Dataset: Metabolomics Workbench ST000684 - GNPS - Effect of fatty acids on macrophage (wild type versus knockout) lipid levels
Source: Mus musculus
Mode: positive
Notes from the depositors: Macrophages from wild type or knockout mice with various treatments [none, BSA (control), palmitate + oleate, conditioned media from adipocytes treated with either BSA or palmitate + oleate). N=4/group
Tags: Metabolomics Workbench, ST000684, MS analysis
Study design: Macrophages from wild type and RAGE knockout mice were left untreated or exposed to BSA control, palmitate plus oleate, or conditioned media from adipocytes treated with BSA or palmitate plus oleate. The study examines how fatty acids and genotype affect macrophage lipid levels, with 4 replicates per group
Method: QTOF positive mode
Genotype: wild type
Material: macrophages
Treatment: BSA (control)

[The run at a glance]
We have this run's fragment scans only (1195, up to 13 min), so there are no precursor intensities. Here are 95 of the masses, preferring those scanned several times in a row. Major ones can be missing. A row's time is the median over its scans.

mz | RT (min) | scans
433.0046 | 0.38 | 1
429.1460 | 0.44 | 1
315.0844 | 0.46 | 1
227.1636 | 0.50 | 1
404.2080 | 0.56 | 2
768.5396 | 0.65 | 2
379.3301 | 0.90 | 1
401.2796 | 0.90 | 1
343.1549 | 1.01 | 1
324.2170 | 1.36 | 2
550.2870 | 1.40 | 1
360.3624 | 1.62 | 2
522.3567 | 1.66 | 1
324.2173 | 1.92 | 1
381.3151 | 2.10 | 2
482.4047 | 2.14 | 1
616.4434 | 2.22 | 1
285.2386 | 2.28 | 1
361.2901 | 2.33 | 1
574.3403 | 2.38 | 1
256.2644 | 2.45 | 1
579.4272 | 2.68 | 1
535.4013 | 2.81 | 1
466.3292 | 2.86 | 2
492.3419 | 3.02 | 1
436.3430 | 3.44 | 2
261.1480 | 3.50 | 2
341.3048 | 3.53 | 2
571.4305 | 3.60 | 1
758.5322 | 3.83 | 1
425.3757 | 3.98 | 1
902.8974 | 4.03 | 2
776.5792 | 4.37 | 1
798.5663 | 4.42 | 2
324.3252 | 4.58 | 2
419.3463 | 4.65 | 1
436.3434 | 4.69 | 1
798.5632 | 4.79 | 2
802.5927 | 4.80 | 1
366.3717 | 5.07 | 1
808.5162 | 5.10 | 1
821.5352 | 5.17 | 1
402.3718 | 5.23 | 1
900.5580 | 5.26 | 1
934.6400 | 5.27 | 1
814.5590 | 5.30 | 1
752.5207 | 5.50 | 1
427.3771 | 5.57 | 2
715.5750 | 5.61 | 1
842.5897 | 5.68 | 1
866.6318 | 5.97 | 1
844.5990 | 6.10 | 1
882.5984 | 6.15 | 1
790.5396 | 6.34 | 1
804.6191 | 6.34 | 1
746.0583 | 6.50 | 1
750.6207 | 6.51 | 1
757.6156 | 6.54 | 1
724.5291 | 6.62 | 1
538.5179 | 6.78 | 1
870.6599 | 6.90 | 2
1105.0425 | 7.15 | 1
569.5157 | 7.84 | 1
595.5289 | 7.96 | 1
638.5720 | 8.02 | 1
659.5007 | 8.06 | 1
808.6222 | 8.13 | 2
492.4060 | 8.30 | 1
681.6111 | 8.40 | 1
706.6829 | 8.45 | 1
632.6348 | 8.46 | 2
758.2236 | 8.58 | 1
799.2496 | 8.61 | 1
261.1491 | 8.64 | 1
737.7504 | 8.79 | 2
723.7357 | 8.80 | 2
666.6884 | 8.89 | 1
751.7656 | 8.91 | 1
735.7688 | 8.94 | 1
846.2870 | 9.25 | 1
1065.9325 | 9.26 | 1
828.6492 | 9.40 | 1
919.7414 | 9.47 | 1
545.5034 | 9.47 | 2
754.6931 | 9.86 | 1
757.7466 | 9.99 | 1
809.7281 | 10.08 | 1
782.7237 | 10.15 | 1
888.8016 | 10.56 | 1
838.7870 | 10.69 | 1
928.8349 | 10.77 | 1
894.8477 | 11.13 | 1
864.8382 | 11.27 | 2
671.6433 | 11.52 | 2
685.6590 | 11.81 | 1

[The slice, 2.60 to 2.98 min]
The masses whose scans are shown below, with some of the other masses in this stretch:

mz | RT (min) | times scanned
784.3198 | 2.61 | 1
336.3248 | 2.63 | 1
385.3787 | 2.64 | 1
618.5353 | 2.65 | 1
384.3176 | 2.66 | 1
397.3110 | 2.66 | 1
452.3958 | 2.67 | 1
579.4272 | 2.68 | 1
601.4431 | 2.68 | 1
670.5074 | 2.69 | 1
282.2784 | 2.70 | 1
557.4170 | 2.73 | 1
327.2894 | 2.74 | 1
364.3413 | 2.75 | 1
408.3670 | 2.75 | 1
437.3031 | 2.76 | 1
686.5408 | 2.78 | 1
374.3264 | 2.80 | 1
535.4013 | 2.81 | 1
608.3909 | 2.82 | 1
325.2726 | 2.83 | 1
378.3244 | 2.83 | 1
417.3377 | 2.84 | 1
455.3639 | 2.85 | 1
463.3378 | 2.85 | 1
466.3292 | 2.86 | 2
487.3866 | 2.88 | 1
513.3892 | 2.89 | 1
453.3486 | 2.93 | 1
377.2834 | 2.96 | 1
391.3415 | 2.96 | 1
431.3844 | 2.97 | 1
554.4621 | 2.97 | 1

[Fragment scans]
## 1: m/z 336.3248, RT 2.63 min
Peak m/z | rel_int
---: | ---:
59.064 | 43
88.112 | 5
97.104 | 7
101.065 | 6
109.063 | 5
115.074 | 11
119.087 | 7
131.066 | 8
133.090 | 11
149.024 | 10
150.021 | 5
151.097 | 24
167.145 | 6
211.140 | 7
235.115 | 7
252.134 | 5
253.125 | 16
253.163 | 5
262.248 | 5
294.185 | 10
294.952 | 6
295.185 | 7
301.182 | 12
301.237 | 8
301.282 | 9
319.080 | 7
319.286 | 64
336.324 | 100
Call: Small ions: 88.112 C5H14N+.

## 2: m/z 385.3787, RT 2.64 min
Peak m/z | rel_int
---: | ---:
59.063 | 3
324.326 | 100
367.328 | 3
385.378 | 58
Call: Ion formula probably C23H49N2O2+. (p = 0.69).
Peak formulas, by exact mass: 385.378 = C23H49N2O2+ (precursor) | 324.326 = C21H42NO+ (loss of C2H7NO)

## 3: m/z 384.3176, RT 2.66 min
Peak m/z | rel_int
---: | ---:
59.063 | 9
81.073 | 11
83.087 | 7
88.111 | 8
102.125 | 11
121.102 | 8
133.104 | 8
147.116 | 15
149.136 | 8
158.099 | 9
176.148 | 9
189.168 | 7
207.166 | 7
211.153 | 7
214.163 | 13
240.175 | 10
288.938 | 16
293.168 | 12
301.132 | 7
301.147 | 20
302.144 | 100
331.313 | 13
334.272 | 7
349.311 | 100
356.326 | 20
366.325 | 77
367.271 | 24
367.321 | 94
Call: Small ions: 121.102 C9H13+, 88.111 C5H14N+.

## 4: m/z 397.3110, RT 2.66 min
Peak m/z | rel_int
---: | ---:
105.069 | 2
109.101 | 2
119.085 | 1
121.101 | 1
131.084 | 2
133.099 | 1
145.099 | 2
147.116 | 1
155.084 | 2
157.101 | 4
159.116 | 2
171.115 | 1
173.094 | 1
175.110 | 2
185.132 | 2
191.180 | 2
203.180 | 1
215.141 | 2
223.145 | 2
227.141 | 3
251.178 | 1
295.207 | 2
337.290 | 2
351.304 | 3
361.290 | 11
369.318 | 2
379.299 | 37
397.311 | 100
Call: Ion formula C27H41O2+; adduct and structure open. (p = 1.00).
Peak formulas, by exact mass: 397.311 = C27H41O2+ (precursor) | 379.299 = C27H39O+ (loss of H2O) | 361.290 = C27H37+ (loss of 2 H2O) | 351.304 = C26H39+ (loss of CH2O2) | 337.290 = C25H37+ (loss of C2H4O2) | 295.207 = C21H27O+ (loss of C6H14O) | 227.141 = C16H19O+ (loss of C11H22O) | 191.180 = C14H23+ | 185.132 = C14H17+ | 157.101 = C12H13+ | 131.084 = C10H11+ | 109.101 = C8H13+ | 105.069 = C8H9+

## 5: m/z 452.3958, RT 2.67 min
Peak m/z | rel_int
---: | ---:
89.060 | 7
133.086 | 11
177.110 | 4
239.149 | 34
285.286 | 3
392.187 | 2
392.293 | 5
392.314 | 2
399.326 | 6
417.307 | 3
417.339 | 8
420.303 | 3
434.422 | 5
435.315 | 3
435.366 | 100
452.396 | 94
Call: [M+NH4]+ of C24H50O6; a weak lead is CCCCCCCCCCCCCCOCCOCCOCCOCCOCCO or something close to it. This scan alone may not settle the call. (p = 0.59).
Peak formulas, by exact mass: 452.396 = C24H54NO6+ (precursor) | 435.366 = C24H51O6+ (loss of NH3) | 239.149 = C10H23O6+

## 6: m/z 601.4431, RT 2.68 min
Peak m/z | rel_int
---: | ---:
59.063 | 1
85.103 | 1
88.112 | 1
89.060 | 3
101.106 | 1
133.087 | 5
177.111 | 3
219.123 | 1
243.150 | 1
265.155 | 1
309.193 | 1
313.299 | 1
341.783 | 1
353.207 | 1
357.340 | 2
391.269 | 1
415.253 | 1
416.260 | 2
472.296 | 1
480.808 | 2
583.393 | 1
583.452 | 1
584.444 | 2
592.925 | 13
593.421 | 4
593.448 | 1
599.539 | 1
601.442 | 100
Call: Small ions: 133.087 C6H13O3+, 101.106 C5H13N2+, 89.060 C4H9O2+.

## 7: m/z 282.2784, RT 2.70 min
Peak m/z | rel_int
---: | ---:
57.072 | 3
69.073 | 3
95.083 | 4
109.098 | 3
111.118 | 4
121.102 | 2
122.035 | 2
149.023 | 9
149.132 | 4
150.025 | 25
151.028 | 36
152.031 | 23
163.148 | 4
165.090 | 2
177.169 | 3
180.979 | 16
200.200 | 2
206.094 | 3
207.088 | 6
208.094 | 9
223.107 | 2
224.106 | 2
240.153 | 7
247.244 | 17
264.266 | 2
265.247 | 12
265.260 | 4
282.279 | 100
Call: Ion formula probably C18H36NO+. This scan alone may not settle the call.

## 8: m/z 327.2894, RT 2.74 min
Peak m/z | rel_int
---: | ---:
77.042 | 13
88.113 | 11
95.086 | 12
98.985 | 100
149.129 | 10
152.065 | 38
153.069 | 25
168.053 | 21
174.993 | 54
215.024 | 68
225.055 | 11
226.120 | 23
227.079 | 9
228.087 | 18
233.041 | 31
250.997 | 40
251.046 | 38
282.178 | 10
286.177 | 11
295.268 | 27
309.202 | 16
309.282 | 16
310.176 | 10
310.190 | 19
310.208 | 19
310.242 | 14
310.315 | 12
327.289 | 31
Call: Small ions: 95.086 C7H11+, 88.113 C5H14N+.

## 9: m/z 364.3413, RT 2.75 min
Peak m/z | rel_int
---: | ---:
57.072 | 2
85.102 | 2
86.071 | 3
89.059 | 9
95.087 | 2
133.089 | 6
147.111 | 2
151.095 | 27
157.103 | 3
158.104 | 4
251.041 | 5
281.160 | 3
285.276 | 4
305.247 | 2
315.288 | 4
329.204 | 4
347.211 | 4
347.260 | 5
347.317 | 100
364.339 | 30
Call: [M+NH4]+ of C20H42O4; a weak lead is 2-[2-(2-tetradecoxyethoxy)ethoxy]ethanol, CCCCCCCCCCCCCCOCCOCCOCCO or something close to it. This scan alone may not settle the call. (p = 0.64).
Peak formulas, by exact mass: 364.339 = C20H46NO4+ (precursor) | 347.317 = C20H43O4+ (loss of NH3)

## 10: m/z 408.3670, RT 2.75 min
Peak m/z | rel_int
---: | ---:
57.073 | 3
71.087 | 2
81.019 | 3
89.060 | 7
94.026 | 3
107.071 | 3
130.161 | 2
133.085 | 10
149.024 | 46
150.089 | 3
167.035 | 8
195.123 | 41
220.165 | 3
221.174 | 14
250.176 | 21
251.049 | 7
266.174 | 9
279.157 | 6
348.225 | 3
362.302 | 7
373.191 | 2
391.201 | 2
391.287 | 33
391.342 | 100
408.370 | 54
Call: [M+NH4]+ of C22H46O5; a weak lead is 2-[2-[2-(2-tetradecoxyethoxy)ethoxy]ethoxy]ethanol, CCCCCCCCCCCCCCOCCOCCOCCOCCO or something close to it. (p = 0.60). Class: Organooxygen compounds.
Peak formulas, by exact mass: 408.370 = C22H50NO5+ (precursor) | 391.342 = C22H47O5+ (loss of NH3) | 221.174 = C11H25O4+ (loss of C11H25NO) | 195.123 = C8H19O5+

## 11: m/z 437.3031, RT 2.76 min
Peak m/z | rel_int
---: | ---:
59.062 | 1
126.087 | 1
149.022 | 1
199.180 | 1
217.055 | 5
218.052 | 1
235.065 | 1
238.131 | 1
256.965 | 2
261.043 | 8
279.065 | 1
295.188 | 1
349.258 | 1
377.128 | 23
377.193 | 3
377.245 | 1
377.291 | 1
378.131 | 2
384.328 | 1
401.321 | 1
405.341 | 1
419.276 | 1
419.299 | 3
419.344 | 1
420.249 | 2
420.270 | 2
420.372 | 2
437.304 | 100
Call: Ion formula probably C27H42NaO3+. This ion alone may not settle the call.

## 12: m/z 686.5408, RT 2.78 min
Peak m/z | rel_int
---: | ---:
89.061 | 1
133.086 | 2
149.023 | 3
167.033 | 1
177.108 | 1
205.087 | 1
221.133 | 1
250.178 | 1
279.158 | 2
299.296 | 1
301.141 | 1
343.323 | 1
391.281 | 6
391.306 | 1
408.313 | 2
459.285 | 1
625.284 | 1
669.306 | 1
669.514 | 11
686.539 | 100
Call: Losses from the precursor: NH3 to 669.514. Small ions: 89.061 C4H9O2+.

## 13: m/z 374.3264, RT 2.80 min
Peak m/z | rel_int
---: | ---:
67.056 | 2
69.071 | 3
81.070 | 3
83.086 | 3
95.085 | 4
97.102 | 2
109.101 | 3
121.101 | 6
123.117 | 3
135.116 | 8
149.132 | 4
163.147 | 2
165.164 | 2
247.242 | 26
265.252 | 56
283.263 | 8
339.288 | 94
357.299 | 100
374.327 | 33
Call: Lipid MG 18:1 (C21H40O4, [M+NH4]+); chains and positions are not fixed. (p = 0.91).
Peak formulas, by exact mass: 374.327 = C21H44NO4+ (precursor) | 357.299 = C21H41O4+ (loss of NH3) | 339.288 = C21H39O3+ (loss of H2O + NH3) | 283.263 = C18H35O2+ (loss of C3H9NO2) | 265.252 = C18H33O+ | 247.242 = C18H31+ | 149.132 = C11H17+ | 135.116 = C10H15+ | 121.101 = C9H13+

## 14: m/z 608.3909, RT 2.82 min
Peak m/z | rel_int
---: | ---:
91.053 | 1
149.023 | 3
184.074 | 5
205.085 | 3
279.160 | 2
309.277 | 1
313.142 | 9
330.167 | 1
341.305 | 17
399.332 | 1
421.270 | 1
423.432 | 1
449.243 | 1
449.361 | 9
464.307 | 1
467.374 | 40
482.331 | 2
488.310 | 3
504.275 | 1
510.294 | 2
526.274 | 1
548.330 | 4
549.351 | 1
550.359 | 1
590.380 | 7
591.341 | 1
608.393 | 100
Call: Ion formula C30H59NO9P+; adduct and structure open. (p = 0.91).
Peak formulas, by exact mass: 608.393 = C30H59NO9P+ (precursor) | 590.380 = C30H57NO8P+ (loss of H2O) | 467.374 = C28H51O5+ (loss of C2H8NO4P) | 449.361 = C28H49O4+ | 341.305 = C21H41O3+ | 279.160 = C16H23O4+ | 205.085 = C12H13O3+ | 184.074 = C5H15NO4P+ | 149.023 = C8H5O3+

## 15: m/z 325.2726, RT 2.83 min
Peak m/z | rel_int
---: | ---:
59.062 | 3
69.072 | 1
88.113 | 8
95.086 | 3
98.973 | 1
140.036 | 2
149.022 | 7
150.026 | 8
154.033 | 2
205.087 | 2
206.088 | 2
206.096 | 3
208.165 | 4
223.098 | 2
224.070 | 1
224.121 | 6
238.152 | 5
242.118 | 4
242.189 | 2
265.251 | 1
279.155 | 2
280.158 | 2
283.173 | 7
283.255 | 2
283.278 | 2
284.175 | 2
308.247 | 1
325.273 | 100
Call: Ion formula probably C18H38NaO3+. This ion alone may not settle the call.

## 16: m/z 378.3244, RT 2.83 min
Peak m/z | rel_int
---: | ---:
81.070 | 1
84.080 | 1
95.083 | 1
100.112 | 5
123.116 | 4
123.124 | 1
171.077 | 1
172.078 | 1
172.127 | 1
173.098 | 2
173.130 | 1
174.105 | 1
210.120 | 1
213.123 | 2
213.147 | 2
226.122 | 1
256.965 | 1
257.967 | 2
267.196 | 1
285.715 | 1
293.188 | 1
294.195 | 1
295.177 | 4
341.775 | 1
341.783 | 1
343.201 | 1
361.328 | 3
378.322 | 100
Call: Small ions: 100.112 C6H14N+, 84.080 C5H10N+, 81.070 C6H9+.

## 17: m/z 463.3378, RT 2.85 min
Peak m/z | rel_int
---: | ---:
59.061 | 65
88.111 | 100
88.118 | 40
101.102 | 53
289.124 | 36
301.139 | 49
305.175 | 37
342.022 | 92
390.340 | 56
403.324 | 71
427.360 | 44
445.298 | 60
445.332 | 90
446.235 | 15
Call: Losses from the precursor: HCl to 427.360. Small ions: 88.111 C5H14N+, 59.061 C2H7N2+.

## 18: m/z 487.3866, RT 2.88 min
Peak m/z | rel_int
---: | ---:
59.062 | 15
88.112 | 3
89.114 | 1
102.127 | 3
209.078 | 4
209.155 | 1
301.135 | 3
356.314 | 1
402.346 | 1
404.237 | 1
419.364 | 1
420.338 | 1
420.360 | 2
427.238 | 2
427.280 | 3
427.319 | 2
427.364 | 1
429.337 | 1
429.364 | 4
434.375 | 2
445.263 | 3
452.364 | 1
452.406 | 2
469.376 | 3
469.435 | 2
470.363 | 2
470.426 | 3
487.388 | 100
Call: Losses from the precursor: H2O to 469.376. Small ions: 102.127 C6H16N+, 88.112 C5H14N+.

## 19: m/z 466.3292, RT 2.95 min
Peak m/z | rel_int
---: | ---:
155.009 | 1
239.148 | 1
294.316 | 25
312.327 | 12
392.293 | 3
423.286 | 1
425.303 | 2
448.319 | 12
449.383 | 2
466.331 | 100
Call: Ion C23H49NO6P+, likely [M+H]+ of C23H48NO6P; structure open. (p = 0.98). Class: Glycerophospholipids.
Peak formulas, by exact mass: 466.331 = C23H49NO6P+ (precursor) | 448.319 = C23H47NO5P+ (loss of H2O) | 425.303 = C21H46O6P+ (loss of C2H3N) | 423.286 = C21H44O6P+ (loss of C2H5N) | 392.293 = C20H43NO4P+ (loss of C3H6O2) | 312.327 = C20H42NO+ (loss of C3H7O5P) | 294.316 = C20H40N+ (loss of C3H9O6P)

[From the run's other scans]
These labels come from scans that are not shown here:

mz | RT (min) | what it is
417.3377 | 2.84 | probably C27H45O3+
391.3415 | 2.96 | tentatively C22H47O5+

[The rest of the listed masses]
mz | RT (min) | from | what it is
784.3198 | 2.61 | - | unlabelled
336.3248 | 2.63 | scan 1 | unlabelled
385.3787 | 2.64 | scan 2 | tentatively C23H49N2O2+
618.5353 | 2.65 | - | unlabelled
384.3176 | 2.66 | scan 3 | unlabelled
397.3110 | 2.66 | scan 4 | C27H41O2+
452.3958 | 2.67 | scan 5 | tentatively CCCCCCCCCCCCCCOCCOCCOCCOCCOCCO or an isomer, C24H50O6 [M+NH4]+, usually a lab contaminant
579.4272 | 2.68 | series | likely a PEG-type polymer or detergent, one of a series 44.026 Da apart in neutral mass
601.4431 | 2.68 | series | likely a PEG-type polymer or detergent, one of a series 44.026 Da apart in neutral mass
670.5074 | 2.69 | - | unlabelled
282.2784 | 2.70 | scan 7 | tentatively C18H36NO+
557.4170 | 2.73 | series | likely a PEG-type polymer or detergent, one of a series 44.026 Da apart in neutral mass
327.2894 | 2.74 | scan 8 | unlabelled
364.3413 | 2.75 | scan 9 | tentatively 2-[2-(2-tetradecoxyethoxy)ethoxy]ethanol or an isomer, C20H42O4 [M+NH4]+, usually a lab contaminant
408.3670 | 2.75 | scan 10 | tentatively 2-[2-[2-(2-tetradecoxyethoxy)ethoxy]ethoxy]ethanol or an isomer, C22H46O5 [M+NH4]+, usually a lab contaminant
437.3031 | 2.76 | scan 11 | tentatively C27H42NaO3+
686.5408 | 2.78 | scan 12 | unlabelled
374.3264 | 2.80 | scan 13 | MG 18:1, C21H40O4 [M+NH4]+
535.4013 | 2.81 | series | likely a PEG-type polymer or detergent, one of a series 44.026 Da apart in neutral mass
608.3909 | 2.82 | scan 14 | C30H59NO9P+
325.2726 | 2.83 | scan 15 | tentatively C18H38NaO3+
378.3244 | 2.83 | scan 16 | unlabelled
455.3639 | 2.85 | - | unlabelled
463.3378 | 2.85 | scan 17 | unlabelled
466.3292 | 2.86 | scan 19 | probably C23H48NO6P [M+H]+
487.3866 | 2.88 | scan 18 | unlabelled
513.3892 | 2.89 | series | likely a PEG-type polymer or detergent, one of a series 44.026 Da apart in neutral mass
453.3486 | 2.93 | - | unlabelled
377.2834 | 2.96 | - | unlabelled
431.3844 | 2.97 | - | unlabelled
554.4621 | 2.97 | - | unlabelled